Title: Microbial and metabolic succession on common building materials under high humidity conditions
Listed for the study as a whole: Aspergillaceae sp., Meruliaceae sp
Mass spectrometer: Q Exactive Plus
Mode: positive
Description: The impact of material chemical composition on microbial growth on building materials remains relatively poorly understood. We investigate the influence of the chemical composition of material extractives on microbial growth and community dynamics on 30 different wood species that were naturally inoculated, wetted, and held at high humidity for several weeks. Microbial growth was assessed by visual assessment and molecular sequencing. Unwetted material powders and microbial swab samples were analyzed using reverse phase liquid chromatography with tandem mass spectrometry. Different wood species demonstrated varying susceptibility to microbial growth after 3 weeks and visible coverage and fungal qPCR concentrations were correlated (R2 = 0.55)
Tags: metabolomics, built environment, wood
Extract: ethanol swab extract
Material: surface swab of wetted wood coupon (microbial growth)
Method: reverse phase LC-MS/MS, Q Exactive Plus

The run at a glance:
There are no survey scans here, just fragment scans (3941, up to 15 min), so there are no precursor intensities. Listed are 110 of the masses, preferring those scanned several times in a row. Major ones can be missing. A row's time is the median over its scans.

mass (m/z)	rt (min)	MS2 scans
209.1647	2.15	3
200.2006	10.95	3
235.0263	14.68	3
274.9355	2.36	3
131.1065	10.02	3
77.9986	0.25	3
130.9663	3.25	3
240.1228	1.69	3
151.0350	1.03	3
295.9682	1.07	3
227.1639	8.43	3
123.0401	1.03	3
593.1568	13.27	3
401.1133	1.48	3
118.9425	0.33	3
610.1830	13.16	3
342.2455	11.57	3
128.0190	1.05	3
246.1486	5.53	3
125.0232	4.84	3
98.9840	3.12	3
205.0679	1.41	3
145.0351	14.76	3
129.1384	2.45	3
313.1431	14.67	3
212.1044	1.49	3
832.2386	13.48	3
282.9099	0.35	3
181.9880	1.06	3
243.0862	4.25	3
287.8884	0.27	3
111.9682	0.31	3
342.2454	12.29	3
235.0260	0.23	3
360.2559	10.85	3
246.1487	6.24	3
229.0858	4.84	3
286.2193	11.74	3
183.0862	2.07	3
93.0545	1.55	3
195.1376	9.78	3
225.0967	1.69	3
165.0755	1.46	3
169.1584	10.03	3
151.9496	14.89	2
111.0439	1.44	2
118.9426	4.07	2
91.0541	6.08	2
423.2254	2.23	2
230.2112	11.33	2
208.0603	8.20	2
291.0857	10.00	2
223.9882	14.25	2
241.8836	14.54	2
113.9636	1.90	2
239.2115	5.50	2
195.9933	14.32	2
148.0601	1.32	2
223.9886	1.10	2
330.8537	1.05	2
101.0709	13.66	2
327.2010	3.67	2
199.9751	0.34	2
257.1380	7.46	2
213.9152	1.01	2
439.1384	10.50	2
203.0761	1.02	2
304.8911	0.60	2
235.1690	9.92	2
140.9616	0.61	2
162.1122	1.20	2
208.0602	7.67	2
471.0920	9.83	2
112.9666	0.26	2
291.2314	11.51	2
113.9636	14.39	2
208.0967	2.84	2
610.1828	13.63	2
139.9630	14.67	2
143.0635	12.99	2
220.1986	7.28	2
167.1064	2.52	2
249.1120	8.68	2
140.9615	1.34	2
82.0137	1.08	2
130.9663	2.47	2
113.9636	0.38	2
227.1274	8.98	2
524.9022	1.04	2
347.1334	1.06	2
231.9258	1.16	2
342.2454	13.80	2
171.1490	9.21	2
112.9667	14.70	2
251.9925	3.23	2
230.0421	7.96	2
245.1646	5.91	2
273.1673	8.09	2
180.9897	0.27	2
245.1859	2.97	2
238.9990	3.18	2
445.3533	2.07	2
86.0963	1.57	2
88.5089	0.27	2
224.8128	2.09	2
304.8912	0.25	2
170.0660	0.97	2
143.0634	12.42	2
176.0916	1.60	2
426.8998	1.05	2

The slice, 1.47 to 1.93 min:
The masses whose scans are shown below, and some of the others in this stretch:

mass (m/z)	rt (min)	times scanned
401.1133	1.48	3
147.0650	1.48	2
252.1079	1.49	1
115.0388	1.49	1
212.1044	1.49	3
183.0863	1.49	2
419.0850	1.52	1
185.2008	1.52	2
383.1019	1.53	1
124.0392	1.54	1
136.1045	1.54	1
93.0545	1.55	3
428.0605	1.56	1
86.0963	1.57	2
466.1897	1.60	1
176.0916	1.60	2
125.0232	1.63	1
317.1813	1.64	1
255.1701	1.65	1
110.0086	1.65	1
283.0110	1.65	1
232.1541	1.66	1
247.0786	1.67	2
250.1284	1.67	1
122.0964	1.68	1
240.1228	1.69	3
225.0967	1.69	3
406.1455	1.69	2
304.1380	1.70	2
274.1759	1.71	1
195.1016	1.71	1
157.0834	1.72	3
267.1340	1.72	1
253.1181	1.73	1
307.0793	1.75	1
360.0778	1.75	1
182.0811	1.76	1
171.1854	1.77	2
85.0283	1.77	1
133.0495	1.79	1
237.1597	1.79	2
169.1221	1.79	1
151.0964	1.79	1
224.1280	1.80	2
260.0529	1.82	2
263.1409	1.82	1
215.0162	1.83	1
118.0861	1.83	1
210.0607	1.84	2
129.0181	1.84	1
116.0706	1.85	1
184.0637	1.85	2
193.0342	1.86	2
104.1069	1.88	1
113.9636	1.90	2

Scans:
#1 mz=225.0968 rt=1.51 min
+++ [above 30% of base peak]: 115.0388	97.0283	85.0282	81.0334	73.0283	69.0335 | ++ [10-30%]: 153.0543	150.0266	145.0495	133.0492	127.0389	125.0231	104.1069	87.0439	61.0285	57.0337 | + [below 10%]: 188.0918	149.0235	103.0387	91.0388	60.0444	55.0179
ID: Likely formula C8H16O7 ([M+H]+, ion C8H17O7+). (p = 0.96).
Candidates for C8H16O7 [M+H]+, with the chance of each:
ethyl (2R,3S,4R,5R)-2,3,4,5,6-pentahydroxyhexanoate, CCOC(=O)C(O)C(O)C(O)C(O)CO (in silico): 14%
3-ethylperoxy-2,4,5,6-tetrahydroxyhexanal, CCOOC(C(O)C=O)C(O)C(O)CO: 3%
CCOCC(O)C(O)C(O)C(O)C(=O)O (in silico): 3%
other: 80%
Peak assignments:
153.0543 C8H9O3+
145.0495 C6H9O4+
133.0492 C5H9O4+ loss of C3H8O3
127.0389 C6H7O3+
125.0231 C6H5O3+
115.0388 C5H7O3+
103.0387 C4H7O3+
97.0283 C5H5O2+
91.0388 C3H7O3+
87.0439 C4H7O2+
85.0282 C4H5O2+
81.0334 C5H5O+
73.0283 C3H5O2+
69.0335 C4H5O+
61.0285 C2H5O2+
57.0337 C3H5O+
55.0179 C3H3O+

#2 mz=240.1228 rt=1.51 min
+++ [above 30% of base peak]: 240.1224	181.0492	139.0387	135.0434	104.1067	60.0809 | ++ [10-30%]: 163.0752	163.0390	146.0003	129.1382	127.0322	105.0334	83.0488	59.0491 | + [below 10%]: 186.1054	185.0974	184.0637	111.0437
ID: The ion is C12H18NO4+. (p = 1.00). Likely class: Carboxylic acids and derivatives.
Candidates for C12H17NO4 [M]+, with the chance of each:
3-(3,4-dihydroxyphenyl)-2-(trimethylazaniumyl)propanoate, C[N+](C)(C)C(Cc1ccc(O)c(O)c1)C(=O)[O-]: 40%
other: 60%
Peak assignments:
240.1224 precursor
181.0492 C9H9O4+ loss of C3H9N
163.0752 C10H11O2+ loss of C2H7NO2
163.0390 C9H7O3+
139.0387 C7H7O3+
135.0434 C8H7O2+
111.0437 C6H7O2+
105.0334 C7H5O+
104.1067 C5H14NO+
83.0488 C5H7O+
60.0809 C3H10N+
59.0491 C3H7O+

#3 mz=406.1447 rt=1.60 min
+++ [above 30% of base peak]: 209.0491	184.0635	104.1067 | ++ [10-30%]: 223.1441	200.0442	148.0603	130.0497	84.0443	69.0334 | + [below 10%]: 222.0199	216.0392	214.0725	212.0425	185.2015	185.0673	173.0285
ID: Small ions: 148.0603 C5H10NO4+, 130.0497 C5H8NO3+, 104.1067 C5H14NO+, 84.0443 C4H6NO+, 69.0334 C4H5O+. Commonly read as 104.1067 (choline), 84.0443 (glutamate or glutamine fragment), though other structures fit.

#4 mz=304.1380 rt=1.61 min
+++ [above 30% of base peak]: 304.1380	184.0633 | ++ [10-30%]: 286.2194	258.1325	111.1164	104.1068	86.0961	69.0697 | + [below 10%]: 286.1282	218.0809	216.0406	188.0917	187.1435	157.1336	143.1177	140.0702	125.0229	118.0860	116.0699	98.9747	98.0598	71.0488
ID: Mass differences fit H2O to 286.1282, CH2O2 to 258.1325. Small ions: 157.1336 C8H17N2O+, 143.1177 C7H15N2O+, 140.0702 C7H10NO2+, 125.0229 C6H5O3+, 118.0860 C5H12NO2+, 116.0699 C5H10NO2+, 111.1164 C8H15+, 104.1068 C5H14NO+, 98.0598 C5H8NO+, 86.0961 C5H12N+, 71.0488 C4H7O+, 69.0697 C5H9+. Commonly read as 104.1068 (choline), 86.0961 (leucine or isoleucine immonium), though other structures fit.

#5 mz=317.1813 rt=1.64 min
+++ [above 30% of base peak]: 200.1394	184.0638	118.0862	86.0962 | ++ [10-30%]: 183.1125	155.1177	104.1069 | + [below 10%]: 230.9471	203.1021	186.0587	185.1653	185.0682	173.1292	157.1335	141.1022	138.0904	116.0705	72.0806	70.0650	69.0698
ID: Likely formula C13H24N4O5 ([M+H]+, ion C13H25N4O5+). (p = 0.90).
Candidates for C13H24N4O5 [M+H]+, with the chance of each:
Asn-Ile-Ala, CCC(C)C(NC(=O)C(N)CC(N)=O)C(=O)NC(C)C(=O)O: 41%
Asn-Leu-Ala, CC(C)CC(NC(=O)C(N)CC(N)=O)C(=O)NC(C)C(=O)O: 7%
other: 52%
Peak assignments:
203.1021 C8H15N2O4+
200.1394 C9H18N3O2+
185.1653 C10H21N2O+
184.0638 C11H8N2O+•
183.1125 C9H15N2O2+
173.1292 C8H17N2O2+
157.1335 C8H17N2O+
155.1177 C8H15N2O+
141.1022 C7H13N2O+
138.0904 C8H12NO+
118.0862 C5H12NO2+
116.0705 C5H10NO2+
104.1069 C5H14NO+
86.0962 C5H12N+
72.0806 C4H10N+
70.0650 C4H8N+
69.0698 C5H9+

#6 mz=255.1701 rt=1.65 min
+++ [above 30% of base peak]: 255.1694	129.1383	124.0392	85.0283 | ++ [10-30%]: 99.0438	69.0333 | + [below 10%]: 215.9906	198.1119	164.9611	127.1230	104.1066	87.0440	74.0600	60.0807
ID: Likely formula C13H22N2O3 ([M+H]+, ion C13H23N2O3+). (p = 0.74).
Peak assignments:
255.1694 precursor
198.1119 C10H16NO3+ loss of C3H7N
129.1383 C7H17N2+
127.1230 C7H15N2+
124.0392 C6H6NO2+
104.1066 C5H14NO+
99.0438 C5H7O2+
87.0440 C4H7O2+
85.0283 C4H5O2+
74.0600 C3H8NO+
69.0333 C4H5O+
60.0807 C3H10N+

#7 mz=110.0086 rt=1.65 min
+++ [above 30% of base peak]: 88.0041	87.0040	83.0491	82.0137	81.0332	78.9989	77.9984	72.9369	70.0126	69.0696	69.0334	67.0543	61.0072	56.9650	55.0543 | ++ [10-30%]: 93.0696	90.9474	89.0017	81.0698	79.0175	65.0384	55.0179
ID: Mass differences fit CO to 82.0137.

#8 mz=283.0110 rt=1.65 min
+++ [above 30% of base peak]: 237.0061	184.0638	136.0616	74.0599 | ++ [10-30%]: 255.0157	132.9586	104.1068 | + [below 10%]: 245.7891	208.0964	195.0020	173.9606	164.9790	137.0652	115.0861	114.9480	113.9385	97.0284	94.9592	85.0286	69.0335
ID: Mass differences fit CO to 255.0157, CH2O2 to 237.0061. Small ions: 97.0284 C5H5O2+, 85.0286 C4H5O2+, 74.0599 C3H8NO+.

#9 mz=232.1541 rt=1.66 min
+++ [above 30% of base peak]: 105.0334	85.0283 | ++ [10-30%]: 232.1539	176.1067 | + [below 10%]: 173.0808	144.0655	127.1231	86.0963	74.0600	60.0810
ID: CAR 4:0, C11H21NO4, [M+H]+; acylcarnitine by its class-specific fragments.
Peak assignments:
232.1539 precursor
173.0808 C8H13O4+ loss of C3H9N
144.0655 C6H10NO3+ loss of C5H12O
105.0334 C7H5O+
86.0963 C5H12N+
85.0283 C4H5O2+
74.0600 C3H8NO+
60.0810 C3H10N+

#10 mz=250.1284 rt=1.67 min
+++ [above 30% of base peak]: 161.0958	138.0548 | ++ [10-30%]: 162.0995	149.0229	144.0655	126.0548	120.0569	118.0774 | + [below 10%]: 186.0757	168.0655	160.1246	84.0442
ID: Tentatively CCOC1OC(CO)C(O)C(O)C1NC(C)=O or a related isomer (C10H19NO6, [M+H]+). (p = 0.51). Likely class: Organooxygen compounds.
Candidates for C10H19NO6 [M+H]+, with the chance of each:
CCOC1OC(CO)C(O)C(O)C1NC(C)=O: 35%
COC1OC(CO)C(O)C(OC)C1NC(C)=O: 4%
other: 61%
Peak assignments:
186.0757 C8H12NO4+
168.0655 C8H10NO3+
144.0655 C6H10NO3+
138.0548 C7H8NO2+
126.0548 C6H8NO2+
120.0569 C8H8O+•
118.0774 C9H10+•
84.0442 C4H6NO+

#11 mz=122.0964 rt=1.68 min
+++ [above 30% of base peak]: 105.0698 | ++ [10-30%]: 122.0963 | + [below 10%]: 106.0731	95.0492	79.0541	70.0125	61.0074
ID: The ion is C8H12N+. (p = 1.00).
Peak assignments:
122.0963 precursor
105.0698 C8H9+ loss of NH3
79.0541 C6H7+ loss of C2H5N

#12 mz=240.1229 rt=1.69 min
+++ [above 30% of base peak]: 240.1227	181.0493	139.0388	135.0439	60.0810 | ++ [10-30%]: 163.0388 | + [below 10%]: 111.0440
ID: The ion is C12H18NO4+. (p = 1.00). Likely class: Carboxylic acids and derivatives.
Peak assignments:
240.1227 precursor
181.0493 C9H9O4+ loss of C3H9N
163.0388 C9H7O3+
139.0388 C7H7O3+
135.0439 C8H7O2+
111.0440 C6H7O2+
60.0810 C3H10N+

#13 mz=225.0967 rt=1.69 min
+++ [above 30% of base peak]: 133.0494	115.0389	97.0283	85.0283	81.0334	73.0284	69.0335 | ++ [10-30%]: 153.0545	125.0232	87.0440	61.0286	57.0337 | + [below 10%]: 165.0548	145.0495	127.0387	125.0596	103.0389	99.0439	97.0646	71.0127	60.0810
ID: Likely formula C8H16O7 ([M+H]+, ion C8H17O7+). (p = 0.98). Likely class: Organooxygen compounds.
Candidates for C8H16O7 [M+H]+, with the chance of each:
ethyl (2R,3S,4R,5R)-2,3,4,5,6-pentahydroxyhexanoate, CCOC(=O)C(O)C(O)C(O)C(O)CO (in silico): 14%
3-ethylperoxy-2,4,5,6-tetrahydroxyhexanal, CCOOC(C(O)C=O)C(O)C(O)CO: 3%
CCOCC(O)C(O)C(O)C(O)C(=O)O (in silico): 3%
other: 80%
Peak assignments:
153.0545 C8H9O3+
145.0495 C6H9O4+
133.0494 C5H9O4+ loss of C3H8O3
127.0387 C6H7O3+
125.0596 C7H9O2+
125.0232 C6H5O3+
115.0389 C5H7O3+
103.0389 C4H7O3+
99.0439 C5H7O2+
97.0646 C6H9O+
97.0283 C5H5O2+
87.0440 C4H7O2+
85.0283 C4H5O2+
81.0334 C5H5O+
73.0284 C3H5O2+
71.0127 C3H3O2+
69.0335 C4H5O+
61.0286 C2H5O2+
57.0337 C3H5O+

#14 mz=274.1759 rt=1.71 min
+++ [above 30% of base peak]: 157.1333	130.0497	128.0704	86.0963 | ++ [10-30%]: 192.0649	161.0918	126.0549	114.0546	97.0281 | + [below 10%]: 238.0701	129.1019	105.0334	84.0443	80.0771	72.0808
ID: Best ion formula, uncertain: C12H24N3O4+. (p = 0.65).
Candidates for C12H23N3O4 [M+H]+, with the chance of each:
Ile-Ala-Ala, CCC(C)C(N)C(=O)NC(C)C(=O)NC(C)C(=O)O: 28%
Leu-Ala-Ala, CC(C)CC(N)C(=O)NC(C)C(=O)NC(C)C(=O)O: 11%
other: 61%
Peak assignments:
161.0918 C6H13N2O3+
157.1333 C8H17N2O+
130.0497 C5H8NO3+
129.1019 C6H13N2O+
128.0704 C6H10NO2+
126.0549 C6H8NO2+
114.0546 C5H8NO2+
105.0334 C7H5O+
97.0281 C5H5O2+
86.0963 C5H12N+
84.0443 C4H6NO+
72.0808 C4H10N+

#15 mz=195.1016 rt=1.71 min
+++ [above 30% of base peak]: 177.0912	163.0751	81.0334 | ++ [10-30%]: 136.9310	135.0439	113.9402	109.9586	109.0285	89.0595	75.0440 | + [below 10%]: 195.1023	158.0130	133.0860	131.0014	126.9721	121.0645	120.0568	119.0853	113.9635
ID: The ion is C11H15O3+. (p = 1.00).
Peak assignments:
195.1023 precursor
177.0912 C11H13O2+ loss of H2O
163.0751 C10H11O2+ loss of CH4O
135.0439 C8H7O2+ loss of C3H8O
121.0645 C8H9O+ loss of C3H6O2
119.0853 C9H11+ loss of C2H4O3
109.0285 C6H5O2+ loss of C5H10O
81.0334 C5H5O+
75.0440 C3H7O2+

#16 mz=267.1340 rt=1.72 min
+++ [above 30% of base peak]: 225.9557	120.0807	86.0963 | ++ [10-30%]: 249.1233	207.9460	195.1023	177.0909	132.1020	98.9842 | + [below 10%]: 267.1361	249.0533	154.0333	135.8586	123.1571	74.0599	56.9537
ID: Best ion formula, uncertain: C13H19N2O4+. The call may need more than this one scan. (p = 0.53).
Candidates for C13H18N2O4 [M+H]+, with the chance of each:
COC(=O)C(Cc1ccc(O)cc1)NC(=O)C(C)N: 18%
other: 82%
Peak assignments:
267.1361 precursor
249.1233 C13H17N2O3+ loss of H2O
195.1023 C11H15O3+ loss of C2H4N2O
177.0909 C11H13O2+ loss of C2H6N2O2
132.1020 C6H14NO2+
120.0807 C8H10N+
86.0963 C5H12N+
74.0599 C3H8NO+

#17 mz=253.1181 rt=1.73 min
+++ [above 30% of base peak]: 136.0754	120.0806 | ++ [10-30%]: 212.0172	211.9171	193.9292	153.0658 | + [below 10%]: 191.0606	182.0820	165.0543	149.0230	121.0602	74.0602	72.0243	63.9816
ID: Tentatively H-Phe-Ser-OH, NC(Cc1ccccc1)C(=O)NC(CO)C(=O)O or a related isomer (C12H16N2O4, [M+H]+). (p = 0.57). Likely class: Carboxylic acids and derivatives.
Peak assignments:
165.0543 C9H9O3+ loss of C3H8N2O
153.0658 C7H9N2O2+
149.0230 C8H5O3+
136.0754 C8H10NO+
121.0602 C3H9N2O3+
120.0806 C8H10N+
74.0602 C3H8NO+

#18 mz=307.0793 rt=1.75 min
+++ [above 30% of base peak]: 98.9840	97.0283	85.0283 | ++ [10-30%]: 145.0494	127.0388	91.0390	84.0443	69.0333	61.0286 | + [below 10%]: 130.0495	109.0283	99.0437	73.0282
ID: Small ions: 145.0494 C6H9O4+, 130.0495 C5H8NO3+, 127.0388 C6H7O3+, 109.0283 C6H5O2+, 97.0283 C5H5O2+, 91.0390 C3H7O3+, 85.0283 C4H5O2+, 84.0443 C4H6NO+, 73.0282 C3H5O2+, 69.0333 C4H5O+, 61.0286 C2H5O2+.

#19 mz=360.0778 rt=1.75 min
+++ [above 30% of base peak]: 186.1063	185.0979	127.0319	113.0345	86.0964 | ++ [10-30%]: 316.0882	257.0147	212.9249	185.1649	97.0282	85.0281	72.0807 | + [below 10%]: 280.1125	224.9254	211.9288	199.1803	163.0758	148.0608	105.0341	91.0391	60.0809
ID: Mass differences fit CO2 to 316.0882. Small ions: 113.0345 C4H5N2O2+, 97.0282 C5H5O2+, 86.0964 C5H12N+, 85.0281 C4H5O2+, 72.0807 C4H10N+, 60.0809 C3H10N+. Commonly read as 86.0964 (leucine or isoleucine immonium), 85.0281 (the acylcarnitine marker), though other structures fit. Candidate ion formulas, none certain: C14H19ClN3O4S+, score 0.20.

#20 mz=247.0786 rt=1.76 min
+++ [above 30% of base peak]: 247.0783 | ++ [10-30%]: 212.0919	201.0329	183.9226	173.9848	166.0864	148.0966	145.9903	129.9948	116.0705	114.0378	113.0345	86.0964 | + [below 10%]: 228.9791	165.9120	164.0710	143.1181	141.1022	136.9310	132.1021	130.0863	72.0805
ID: This mass peaks at the same time as that of scan 1, and together they fit one molecule, C8H16O7, as [M+H]+ there and [M+Na]+ here. From this scan alone: Small ions: 116.0705 C5H10NO2+, 113.0345 C4H5N2O2+, 72.0805 C4H10N+.

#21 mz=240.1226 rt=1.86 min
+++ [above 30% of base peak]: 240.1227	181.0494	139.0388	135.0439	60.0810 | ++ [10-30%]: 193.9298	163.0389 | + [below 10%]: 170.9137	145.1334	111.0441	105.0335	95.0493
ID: The ion is C12H18NO4+. (p = 1.00).
Candidates for C12H17NO4 [M]+, with the chance of each:
3-(3,4-dihydroxyphenyl)-2-(trimethylazaniumyl)propanoate, C[N+](C)(C)C(Cc1ccc(O)c(O)c1)C(=O)[O-]: 40%
other: 60%
Peak assignments:
240.1227 precursor
181.0494 C9H9O4+ loss of C3H9N
163.0389 C9H7O3+
139.0388 C7H7O3+
135.0439 C8H7O2+
111.0441 C6H7O2+
105.0335 C7H5O+
95.0493 C6H7O+
60.0810 C3H10N+

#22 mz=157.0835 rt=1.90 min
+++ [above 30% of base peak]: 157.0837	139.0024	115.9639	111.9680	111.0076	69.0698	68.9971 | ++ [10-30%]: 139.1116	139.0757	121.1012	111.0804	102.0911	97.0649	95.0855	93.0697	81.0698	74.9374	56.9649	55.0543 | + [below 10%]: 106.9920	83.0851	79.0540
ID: Best ion formula, uncertain: C6H14NaO3+. This scan alone may not settle the call. Some main peaks are unassigned, so the spectrum may be mixed.

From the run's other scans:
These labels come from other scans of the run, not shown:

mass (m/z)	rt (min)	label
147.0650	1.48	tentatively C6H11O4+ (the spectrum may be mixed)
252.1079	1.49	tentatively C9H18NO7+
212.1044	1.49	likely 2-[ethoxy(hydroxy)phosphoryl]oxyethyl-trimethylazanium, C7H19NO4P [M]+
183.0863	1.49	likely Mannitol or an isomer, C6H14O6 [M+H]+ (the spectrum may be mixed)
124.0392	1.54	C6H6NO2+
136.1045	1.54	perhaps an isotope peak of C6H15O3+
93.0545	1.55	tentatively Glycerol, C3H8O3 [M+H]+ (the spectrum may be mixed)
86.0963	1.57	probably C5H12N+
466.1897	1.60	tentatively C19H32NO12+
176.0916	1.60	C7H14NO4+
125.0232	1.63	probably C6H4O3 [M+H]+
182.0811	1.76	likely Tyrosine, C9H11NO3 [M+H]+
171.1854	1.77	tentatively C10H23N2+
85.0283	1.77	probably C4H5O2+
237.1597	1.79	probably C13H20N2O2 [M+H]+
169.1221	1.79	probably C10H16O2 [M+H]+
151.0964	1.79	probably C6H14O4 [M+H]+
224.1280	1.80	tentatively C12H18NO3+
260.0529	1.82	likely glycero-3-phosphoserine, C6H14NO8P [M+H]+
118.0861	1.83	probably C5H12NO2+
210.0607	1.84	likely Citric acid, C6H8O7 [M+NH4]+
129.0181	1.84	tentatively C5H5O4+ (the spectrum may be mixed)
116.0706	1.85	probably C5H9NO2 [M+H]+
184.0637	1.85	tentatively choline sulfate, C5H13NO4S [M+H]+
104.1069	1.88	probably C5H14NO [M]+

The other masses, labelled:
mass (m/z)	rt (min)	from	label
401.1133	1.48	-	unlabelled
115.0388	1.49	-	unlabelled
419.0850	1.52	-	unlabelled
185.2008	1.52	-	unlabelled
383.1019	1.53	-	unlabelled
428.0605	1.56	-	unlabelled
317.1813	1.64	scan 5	probably C13H24N4O5 [M+H]+
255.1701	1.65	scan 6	probably C13H22N2O3 [M+H]+
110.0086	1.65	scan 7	unlabelled
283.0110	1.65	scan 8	unlabelled
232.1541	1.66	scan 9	CAR 4:0, C11H21NO4 [M+H]+
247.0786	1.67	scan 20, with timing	probably [M+Na]+ of the molecule that gives 225.0967 (C8H16O7)
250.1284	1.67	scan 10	tentatively CCOC1OC(CO)C(O)C(O)C1NC(C)=O or an isomer, C10H19NO6 [M+H]+
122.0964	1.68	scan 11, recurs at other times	C8H12N+ (perhaps background, or a peak's tail)
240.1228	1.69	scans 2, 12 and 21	C12H18NO4+
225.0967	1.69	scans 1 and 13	probably C8H16O7 [M+H]+
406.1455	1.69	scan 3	unlabelled
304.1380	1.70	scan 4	unlabelled
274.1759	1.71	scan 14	tentatively C12H24N3O4+
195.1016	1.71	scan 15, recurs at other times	C11H15O3+ (perhaps background, or a peak's tail)
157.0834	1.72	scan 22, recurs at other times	tentatively C6H14NaO3+ (the spectrum may be mixed) (perhaps background, or a peak's tail)
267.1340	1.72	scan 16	tentatively C13H19N2O4+
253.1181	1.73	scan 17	tentatively H-Phe-Ser-OH or an isomer, C12H16N2O4 [M+H]+
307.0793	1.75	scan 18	unlabelled
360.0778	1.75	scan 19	unlabelled
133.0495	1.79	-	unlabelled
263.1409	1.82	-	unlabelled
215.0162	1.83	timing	probably [M+Na]+ of the molecule that gives 210.0607 (likely Citric acid)
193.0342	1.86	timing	probably [M+H]+ of the molecule that gives 210.0607 (likely Citric acid)
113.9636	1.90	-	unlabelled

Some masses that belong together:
- At 1.69 min, 2 masses probably come from one molecule, C8H16O7: 225.0967 [M+H]+ and 247.0786 [M+Na]+.
- At 1.84 min, 3 masses probably come from one molecule, likely Citric acid (C6H8O7): 210.0607 [M+NH4]+, 193.0342 [M+H]+ and 215.0162 [M+Na]+.